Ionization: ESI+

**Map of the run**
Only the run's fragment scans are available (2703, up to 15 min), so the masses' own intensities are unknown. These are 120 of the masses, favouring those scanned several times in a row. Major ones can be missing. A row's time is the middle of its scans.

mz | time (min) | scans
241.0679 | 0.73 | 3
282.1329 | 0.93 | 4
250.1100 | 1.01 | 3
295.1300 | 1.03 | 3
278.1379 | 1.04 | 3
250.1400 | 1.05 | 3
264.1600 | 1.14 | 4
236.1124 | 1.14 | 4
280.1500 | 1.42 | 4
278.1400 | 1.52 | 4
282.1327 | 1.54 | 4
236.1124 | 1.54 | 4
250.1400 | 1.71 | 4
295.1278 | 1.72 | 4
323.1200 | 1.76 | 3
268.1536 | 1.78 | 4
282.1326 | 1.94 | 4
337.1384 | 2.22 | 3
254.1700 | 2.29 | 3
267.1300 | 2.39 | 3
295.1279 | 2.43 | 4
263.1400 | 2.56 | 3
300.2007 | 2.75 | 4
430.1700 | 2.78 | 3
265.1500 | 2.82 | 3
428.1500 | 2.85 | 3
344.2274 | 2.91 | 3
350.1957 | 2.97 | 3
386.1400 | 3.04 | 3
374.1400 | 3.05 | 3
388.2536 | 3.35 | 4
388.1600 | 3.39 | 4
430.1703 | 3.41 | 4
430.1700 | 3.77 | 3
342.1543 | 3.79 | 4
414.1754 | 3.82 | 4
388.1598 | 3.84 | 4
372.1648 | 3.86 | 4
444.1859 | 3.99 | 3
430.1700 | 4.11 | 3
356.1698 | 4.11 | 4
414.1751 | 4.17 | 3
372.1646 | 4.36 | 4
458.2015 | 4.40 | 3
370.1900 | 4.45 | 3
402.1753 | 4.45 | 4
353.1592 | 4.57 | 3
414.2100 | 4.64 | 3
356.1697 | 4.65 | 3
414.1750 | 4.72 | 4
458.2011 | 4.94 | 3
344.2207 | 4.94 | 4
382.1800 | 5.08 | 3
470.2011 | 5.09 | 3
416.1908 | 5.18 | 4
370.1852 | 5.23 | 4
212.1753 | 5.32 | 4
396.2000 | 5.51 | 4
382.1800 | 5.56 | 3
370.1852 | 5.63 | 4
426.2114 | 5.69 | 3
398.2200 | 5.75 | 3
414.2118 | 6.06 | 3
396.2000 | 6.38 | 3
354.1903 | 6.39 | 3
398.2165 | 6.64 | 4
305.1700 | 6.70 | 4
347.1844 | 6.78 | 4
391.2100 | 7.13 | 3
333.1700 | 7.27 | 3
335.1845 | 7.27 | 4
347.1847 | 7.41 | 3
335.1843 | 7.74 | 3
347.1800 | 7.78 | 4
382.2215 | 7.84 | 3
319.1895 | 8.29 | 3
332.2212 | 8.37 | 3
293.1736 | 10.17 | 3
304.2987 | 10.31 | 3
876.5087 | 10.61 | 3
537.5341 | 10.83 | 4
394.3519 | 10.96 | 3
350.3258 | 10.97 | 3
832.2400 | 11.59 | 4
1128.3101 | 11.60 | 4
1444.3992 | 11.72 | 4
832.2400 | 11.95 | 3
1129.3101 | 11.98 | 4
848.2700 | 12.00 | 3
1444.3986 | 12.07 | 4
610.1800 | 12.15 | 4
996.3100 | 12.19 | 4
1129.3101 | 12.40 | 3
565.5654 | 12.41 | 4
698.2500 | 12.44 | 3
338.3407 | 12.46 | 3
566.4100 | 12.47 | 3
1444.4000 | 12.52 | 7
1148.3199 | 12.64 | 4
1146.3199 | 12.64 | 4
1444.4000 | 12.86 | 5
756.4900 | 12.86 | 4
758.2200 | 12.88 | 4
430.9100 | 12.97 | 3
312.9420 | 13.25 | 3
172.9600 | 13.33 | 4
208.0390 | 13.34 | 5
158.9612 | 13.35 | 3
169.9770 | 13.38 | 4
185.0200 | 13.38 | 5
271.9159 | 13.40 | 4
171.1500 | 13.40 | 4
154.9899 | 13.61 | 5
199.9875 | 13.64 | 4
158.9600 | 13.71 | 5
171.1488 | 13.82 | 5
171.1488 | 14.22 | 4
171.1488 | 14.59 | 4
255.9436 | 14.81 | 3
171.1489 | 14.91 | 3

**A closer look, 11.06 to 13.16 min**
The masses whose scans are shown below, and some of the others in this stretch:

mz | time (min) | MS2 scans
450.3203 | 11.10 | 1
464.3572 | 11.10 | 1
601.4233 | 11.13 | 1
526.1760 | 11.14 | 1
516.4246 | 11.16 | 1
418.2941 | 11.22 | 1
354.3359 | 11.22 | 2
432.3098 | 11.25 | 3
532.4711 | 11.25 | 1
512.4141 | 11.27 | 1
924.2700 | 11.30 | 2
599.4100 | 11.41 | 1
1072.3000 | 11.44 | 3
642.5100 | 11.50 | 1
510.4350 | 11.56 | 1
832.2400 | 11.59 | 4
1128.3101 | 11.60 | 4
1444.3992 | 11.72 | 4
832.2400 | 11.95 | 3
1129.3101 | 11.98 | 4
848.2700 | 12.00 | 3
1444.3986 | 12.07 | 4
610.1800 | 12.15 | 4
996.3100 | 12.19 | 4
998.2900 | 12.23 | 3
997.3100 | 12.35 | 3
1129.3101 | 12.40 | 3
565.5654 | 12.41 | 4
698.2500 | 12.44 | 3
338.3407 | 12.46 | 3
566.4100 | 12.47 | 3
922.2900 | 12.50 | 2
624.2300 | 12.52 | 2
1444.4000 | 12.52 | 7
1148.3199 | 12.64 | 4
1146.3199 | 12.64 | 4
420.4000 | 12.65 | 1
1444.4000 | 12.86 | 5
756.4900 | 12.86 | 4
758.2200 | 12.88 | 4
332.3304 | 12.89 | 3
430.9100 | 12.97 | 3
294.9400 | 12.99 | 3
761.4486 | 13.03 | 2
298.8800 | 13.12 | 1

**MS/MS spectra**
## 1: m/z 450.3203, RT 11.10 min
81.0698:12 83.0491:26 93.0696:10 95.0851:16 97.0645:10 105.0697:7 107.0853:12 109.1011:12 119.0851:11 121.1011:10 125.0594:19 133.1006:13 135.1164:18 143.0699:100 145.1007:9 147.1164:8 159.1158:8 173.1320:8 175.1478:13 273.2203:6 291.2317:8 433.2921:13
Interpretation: Composition C26H44NO5+; not identified further.
Peak assignments: m/z 81.0698 C6H9+; m/z 83.0491 C5H7O+; m/z 93.0696 C7H9+; m/z 95.0851 C7H11+; m/z 97.0645 C6H9O+; m/z 105.0697 C8H9+; m/z 107.0853 C8H11+; m/z 109.1011 C8H13+; m/z 119.0851 C9H11+; m/z 125.0594 C7H9O2+; m/z 135.1164 C10H15+; m/z 143.0699 C7H11O3+; m/z 147.1164 C11H15+; m/z 159.1158 C12H15+; m/z 173.1320 C13H17+; m/z 175.1478 C13H19+; m/z 273.2203 C19H29O+ loss of C7H15NO4; m/z 291.2317 C19H31O2+ loss of C7H13NO3; m/z 433.2921 C26H41O5+ loss of NH3

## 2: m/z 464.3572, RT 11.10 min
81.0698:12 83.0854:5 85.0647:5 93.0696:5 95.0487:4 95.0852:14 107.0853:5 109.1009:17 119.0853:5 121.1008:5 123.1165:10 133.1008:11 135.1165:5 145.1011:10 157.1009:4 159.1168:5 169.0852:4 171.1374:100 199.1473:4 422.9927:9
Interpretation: Formula candidates: C24H50NO7+ 0.78. Top candidate: [M+NH4]+ of C24H46O7. If C24H50NO7+: peaks explained: 199.1473 C15H19+, 171.1374 C10H19O2+, 169.0852 C9H13O3+, 159.1168 C12H15+, 157.1009 C12H13+, 135.1165 C10H15+, 123.1165 C9H15+, 119.0853 C9H11+, 109.1009 C8H13+, 107.0853 C8H11+, 95.0852 C7H11+, 95.0487 C6H7O+, 93.0696 C7H9+, 85.0647 C5H9O+, 83.0854 C6H11+, 81.0698 C6H9+.

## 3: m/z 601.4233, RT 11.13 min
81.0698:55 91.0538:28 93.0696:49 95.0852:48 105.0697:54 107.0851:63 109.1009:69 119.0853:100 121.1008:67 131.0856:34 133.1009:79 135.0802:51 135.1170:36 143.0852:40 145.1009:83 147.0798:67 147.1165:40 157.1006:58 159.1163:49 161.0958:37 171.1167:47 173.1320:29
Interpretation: Composition C40H57O4+; not identified further.
Peak assignments: m/z 81.0698 C6H9+; m/z 91.0538 C7H7+; m/z 93.0696 C7H9+; m/z 95.0852 C7H11+; m/z 105.0697 C8H9+; m/z 107.0851 C8H11+; m/z 109.1009 C8H13+; m/z 119.0853 C9H11+; m/z 131.0856 C10H11+; m/z 135.0802 C9H11O+; m/z 135.1170 C10H15+; m/z 143.0852 C11H11+; m/z 147.0798 C10H11O+; m/z 147.1165 C11H15+; m/z 157.1006 C12H13+; m/z 159.1163 C12H15+; m/z 161.0958 C11H13O+; m/z 171.1167 C13H15+; m/z 173.1320 C13H17+

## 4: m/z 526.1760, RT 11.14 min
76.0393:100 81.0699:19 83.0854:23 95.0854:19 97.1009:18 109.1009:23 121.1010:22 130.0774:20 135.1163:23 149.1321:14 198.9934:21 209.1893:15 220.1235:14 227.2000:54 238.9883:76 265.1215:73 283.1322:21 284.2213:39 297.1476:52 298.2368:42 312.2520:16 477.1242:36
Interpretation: Level 4: C20H32NO15+.
Peak assignments: m/z 76.0393 C2H6NO2+; m/z 81.0699 C6H9+; m/z 83.0854 C6H11+; m/z 95.0854 C7H11+; m/z 97.1009 C7H13+; m/z 109.1009 C8H13+; m/z 130.0774 C10H10+•; m/z 135.1163 C10H15+; m/z 149.1321 C11H17+; m/z 209.1893 C14H25O+; m/z 220.1235 C17H16+•; m/z 227.2000 C14H27O2+; m/z 265.1215 C18H17O2+; m/z 283.1322 C18H19O3+; m/z 297.1476 C19H21O3+; m/z 477.1242 C19H25O14+

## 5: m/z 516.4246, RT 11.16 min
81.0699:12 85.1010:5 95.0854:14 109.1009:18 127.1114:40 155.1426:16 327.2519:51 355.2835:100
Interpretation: C29H58NO6+; most likely C29H54O6 as [M+NH4]+. No structure assigned. Class: Glycerolipids.
Peak assignments: m/z 81.0699 C6H9+; m/z 85.1010 C6H13+; m/z 95.0854 C7H11+; m/z 109.1009 C8H13+; m/z 127.1114 C8H15O+; m/z 155.1426 C10H19O+; m/z 327.2519 C19H35O4+ loss of C10H23NO2; m/z 355.2835 C21H39O4+ loss of C8H19NO2

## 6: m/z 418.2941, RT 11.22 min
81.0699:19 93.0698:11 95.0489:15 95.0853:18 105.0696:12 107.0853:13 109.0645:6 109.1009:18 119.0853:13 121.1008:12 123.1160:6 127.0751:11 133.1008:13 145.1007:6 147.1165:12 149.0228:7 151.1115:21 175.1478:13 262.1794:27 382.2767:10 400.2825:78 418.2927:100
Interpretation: Composition C25H40NO4+; not identified further.
Peak assignments: m/z 81.0699 C6H9+; m/z 93.0698 C7H9+; m/z 95.0489 C6H7O+; m/z 95.0853 C7H11+; m/z 105.0696 C8H9+; m/z 107.0853 C8H11+; m/z 109.0645 C7H9O+; m/z 109.1009 C8H13+; m/z 119.0853 C9H11+; m/z 123.1160 C9H15+; m/z 127.0751 C7H11O2+; m/z 147.1165 C11H15+; m/z 149.0228 C8H5O3+; m/z 151.1115 C10H15O+; m/z 175.1478 C13H19+; m/z 262.1794 C16H24NO2+ loss of C9H16O2; m/z 400.2825 C25H38NO3+ loss of H2O; m/z 418.2927 precursor

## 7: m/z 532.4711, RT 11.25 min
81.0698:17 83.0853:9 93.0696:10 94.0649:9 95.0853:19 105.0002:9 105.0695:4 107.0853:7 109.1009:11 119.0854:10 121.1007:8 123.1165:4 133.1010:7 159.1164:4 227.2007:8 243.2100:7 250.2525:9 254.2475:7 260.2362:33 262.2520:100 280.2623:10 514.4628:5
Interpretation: A weak lead: Cer 34:4;O2, C34H61NO3, [M+H]+.
Peak assignments: m/z 81.0698 C6H9+; m/z 83.0853 C6H11+; m/z 93.0696 C7H9+; m/z 94.0649 C6H8N+; m/z 95.0853 C7H11+; m/z 105.0695 C8H9+; m/z 107.0853 C8H11+; m/z 109.1009 C8H13+; m/z 119.0854 C9H11+; m/z 123.1165 C9H15+; m/z 159.1164 C12H15+; m/z 227.2007 C14H27O2+; m/z 243.2100 C18H27+; m/z 250.2525 C17H32N+; m/z 254.2475 C16H32NO+; m/z 260.2362 C18H30N+; m/z 262.2520 C18H32N+; m/z 280.2623 C18H34NO+

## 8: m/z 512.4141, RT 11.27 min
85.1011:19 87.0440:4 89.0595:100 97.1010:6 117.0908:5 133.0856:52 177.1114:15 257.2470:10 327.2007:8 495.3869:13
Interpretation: Composition C26H58NO8+; not identified further. Class: Organooxygen compounds.
Peak assignments: m/z 85.1011 C6H13+; m/z 87.0440 C4H7O2+; m/z 89.0595 C4H9O2+; m/z 97.1010 C7H13+; m/z 117.0908 C6H13O2+; m/z 177.1114 C8H17O4+; m/z 257.2470 C16H33O2+; m/z 327.2007 C14H31O8+ loss of C12H27N; m/z 495.3869 C26H55O8+ loss of NH3

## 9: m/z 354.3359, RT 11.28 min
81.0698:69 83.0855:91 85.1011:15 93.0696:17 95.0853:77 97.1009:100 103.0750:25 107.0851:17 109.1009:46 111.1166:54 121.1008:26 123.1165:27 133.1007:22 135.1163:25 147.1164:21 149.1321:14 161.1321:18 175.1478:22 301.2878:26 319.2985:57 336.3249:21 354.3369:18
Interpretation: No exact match. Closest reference: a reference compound, NCCCCCCCCCCCCCCCC(=O)C1CCCCC1 ([M+H]+ 338.3417), shifted by +15.9949 (+O). So [M+H]+ of C22H43NO2. Treat the relationship as a lead only.
Peak assignments: m/z 81.0698 C6H9+; m/z 83.0855 C6H11+; m/z 85.1011 C6H13+; m/z 93.0696 C7H9+; m/z 95.0853 C7H11+; m/z 97.1009 C7H13+; m/z 107.0851 C8H11+; m/z 109.1009 C8H13+; m/z 111.1166 C8H15+; m/z 123.1165 C9H15+; m/z 135.1163 C10H15+; m/z 149.1321 C11H17+; m/z 319.2985 C22H39O+ loss of H2O + NH3; m/z 354.3369 precursor

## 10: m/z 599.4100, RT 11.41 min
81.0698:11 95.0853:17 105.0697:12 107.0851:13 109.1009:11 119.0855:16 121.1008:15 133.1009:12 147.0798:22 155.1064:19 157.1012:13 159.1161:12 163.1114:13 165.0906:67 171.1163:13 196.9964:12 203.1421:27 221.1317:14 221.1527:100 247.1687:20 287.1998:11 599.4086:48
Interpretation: Ion formula probably C40H55O4+.
Peak assignments: m/z 81.0698 C6H9+; m/z 95.0853 C7H11+; m/z 105.0697 C8H9+; m/z 107.0851 C8H11+; m/z 109.1009 C8H13+; m/z 119.0855 C9H11+; m/z 147.0798 C10H11O+; m/z 155.1064 C9H15O2+; m/z 157.1012 C12H13+; m/z 159.1161 C12H15+; m/z 163.1114 C11H15O+; m/z 165.0906 C10H13O2+; m/z 171.1163 C13H15+; m/z 203.1421 C14H19O+; m/z 221.1317 C17H17+; m/z 221.1527 C14H21O2+; m/z 247.1687 C16H23O2+; m/z 287.1998 C19H27O2+; m/z 599.4086 precursor

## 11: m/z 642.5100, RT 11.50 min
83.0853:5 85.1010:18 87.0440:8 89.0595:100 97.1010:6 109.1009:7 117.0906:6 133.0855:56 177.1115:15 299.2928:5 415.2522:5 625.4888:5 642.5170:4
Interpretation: C33H72NO10+; most likely C33H68O10 as [M+NH4]+. No structure assigned. Class: Organooxygen compounds.
Peak assignments: m/z 83.0853 C6H11+; m/z 85.1010 C6H13+; m/z 87.0440 C4H7O2+; m/z 89.0595 C4H9O2+; m/z 97.1010 C7H13+; m/z 109.1009 C8H13+; m/z 117.0906 C6H13O2+; m/z 177.1115 C8H17O4+; m/z 299.2928 C19H39O2+; m/z 415.2522 C18H39O10+; m/z 625.4888 C33H69O10+ loss of NH3; m/z 642.5170 precursor
Chance of each structure for C33H68O10 [M+NH4]+: CCCCCCCCCCCCCCCOCCOCCOCCOCCOCCOCCOCCOCCOCCO (0.51); something else (0.49)

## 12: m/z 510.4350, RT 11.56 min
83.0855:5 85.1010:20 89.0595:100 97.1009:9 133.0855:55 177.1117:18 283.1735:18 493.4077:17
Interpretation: C27H60NO7+; most likely C27H56O7 as [M+NH4]+. No structure assigned. Class: Organooxygen compounds.
Peak assignments: m/z 83.0855 C6H11+; m/z 85.1010 C6H13+; m/z 97.1009 C7H13+; m/z 283.1735 C12H27O7+; m/z 493.4077 C27H57O7+ loss of NH3
Chance of each structure for C27H56O7 [M+NH4]+: CCCCCCCCCCCCCCCOCCOCCOCCOCCOCCOCCO (0.50); something else (0.50)

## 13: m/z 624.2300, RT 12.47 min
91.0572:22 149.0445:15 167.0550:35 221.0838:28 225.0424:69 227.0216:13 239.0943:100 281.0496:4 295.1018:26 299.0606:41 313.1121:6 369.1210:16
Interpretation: Reads as siloxane background ion.

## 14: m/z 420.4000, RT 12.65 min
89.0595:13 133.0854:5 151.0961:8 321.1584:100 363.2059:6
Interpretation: By mass alone: 151.0961 C6H15O4+, 89.0595 C4H9O2+.

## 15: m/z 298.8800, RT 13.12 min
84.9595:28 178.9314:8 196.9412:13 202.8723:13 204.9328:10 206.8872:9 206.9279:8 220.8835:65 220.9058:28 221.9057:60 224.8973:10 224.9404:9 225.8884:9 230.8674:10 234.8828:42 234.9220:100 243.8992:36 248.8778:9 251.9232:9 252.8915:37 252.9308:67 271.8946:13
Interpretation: Reads as inorganic or metal-containing ion.

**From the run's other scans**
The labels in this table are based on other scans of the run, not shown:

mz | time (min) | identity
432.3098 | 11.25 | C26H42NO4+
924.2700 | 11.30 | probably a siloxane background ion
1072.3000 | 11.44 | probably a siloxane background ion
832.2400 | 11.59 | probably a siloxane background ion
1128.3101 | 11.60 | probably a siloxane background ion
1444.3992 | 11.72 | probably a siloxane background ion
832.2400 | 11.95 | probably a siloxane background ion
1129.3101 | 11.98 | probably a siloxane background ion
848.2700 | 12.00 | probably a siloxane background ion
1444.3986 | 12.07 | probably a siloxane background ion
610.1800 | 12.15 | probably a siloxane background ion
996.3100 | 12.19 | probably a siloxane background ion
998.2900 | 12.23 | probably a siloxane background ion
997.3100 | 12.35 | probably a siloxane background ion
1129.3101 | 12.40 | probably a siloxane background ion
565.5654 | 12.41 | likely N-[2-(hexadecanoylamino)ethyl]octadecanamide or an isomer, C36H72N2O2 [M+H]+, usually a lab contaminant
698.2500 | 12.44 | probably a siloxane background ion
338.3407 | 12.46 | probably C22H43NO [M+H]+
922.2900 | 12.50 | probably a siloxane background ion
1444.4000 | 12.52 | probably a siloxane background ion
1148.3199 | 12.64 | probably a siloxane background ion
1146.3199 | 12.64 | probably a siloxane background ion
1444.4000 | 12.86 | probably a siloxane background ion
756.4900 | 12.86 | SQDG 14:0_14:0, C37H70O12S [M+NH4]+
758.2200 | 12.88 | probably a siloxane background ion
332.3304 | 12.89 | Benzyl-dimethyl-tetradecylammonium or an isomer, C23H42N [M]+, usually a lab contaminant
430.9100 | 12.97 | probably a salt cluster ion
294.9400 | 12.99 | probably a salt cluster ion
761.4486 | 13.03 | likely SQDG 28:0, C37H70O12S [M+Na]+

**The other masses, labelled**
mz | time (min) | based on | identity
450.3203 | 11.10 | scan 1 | C26H44NO5+
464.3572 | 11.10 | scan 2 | unassigned
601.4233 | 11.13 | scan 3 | C40H57O4+
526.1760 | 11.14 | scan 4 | C20H32NO15+
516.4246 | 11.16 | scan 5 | probably C29H54O6 [M+NH4]+
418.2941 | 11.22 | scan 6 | C25H40NO4+
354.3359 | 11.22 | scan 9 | probably C22H43NO2 [M+H]+
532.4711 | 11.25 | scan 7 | tentatively Cer 34:4;O2, C34H61NO3 [M+H]+
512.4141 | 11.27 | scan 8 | C26H58NO8+, in a PEG-type series, so probably a contaminant
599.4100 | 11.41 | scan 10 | tentatively C40H55O4+
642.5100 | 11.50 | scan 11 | probably C33H68O10 [M+NH4]+
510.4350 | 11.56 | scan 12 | probably C27H56O7 [M+NH4]+, in a PEG-type series, so probably a contaminant
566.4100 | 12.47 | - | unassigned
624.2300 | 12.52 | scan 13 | probably a siloxane background ion
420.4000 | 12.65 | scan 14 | unassigned
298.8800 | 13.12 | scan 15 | probably an inorganic or metal-containing ion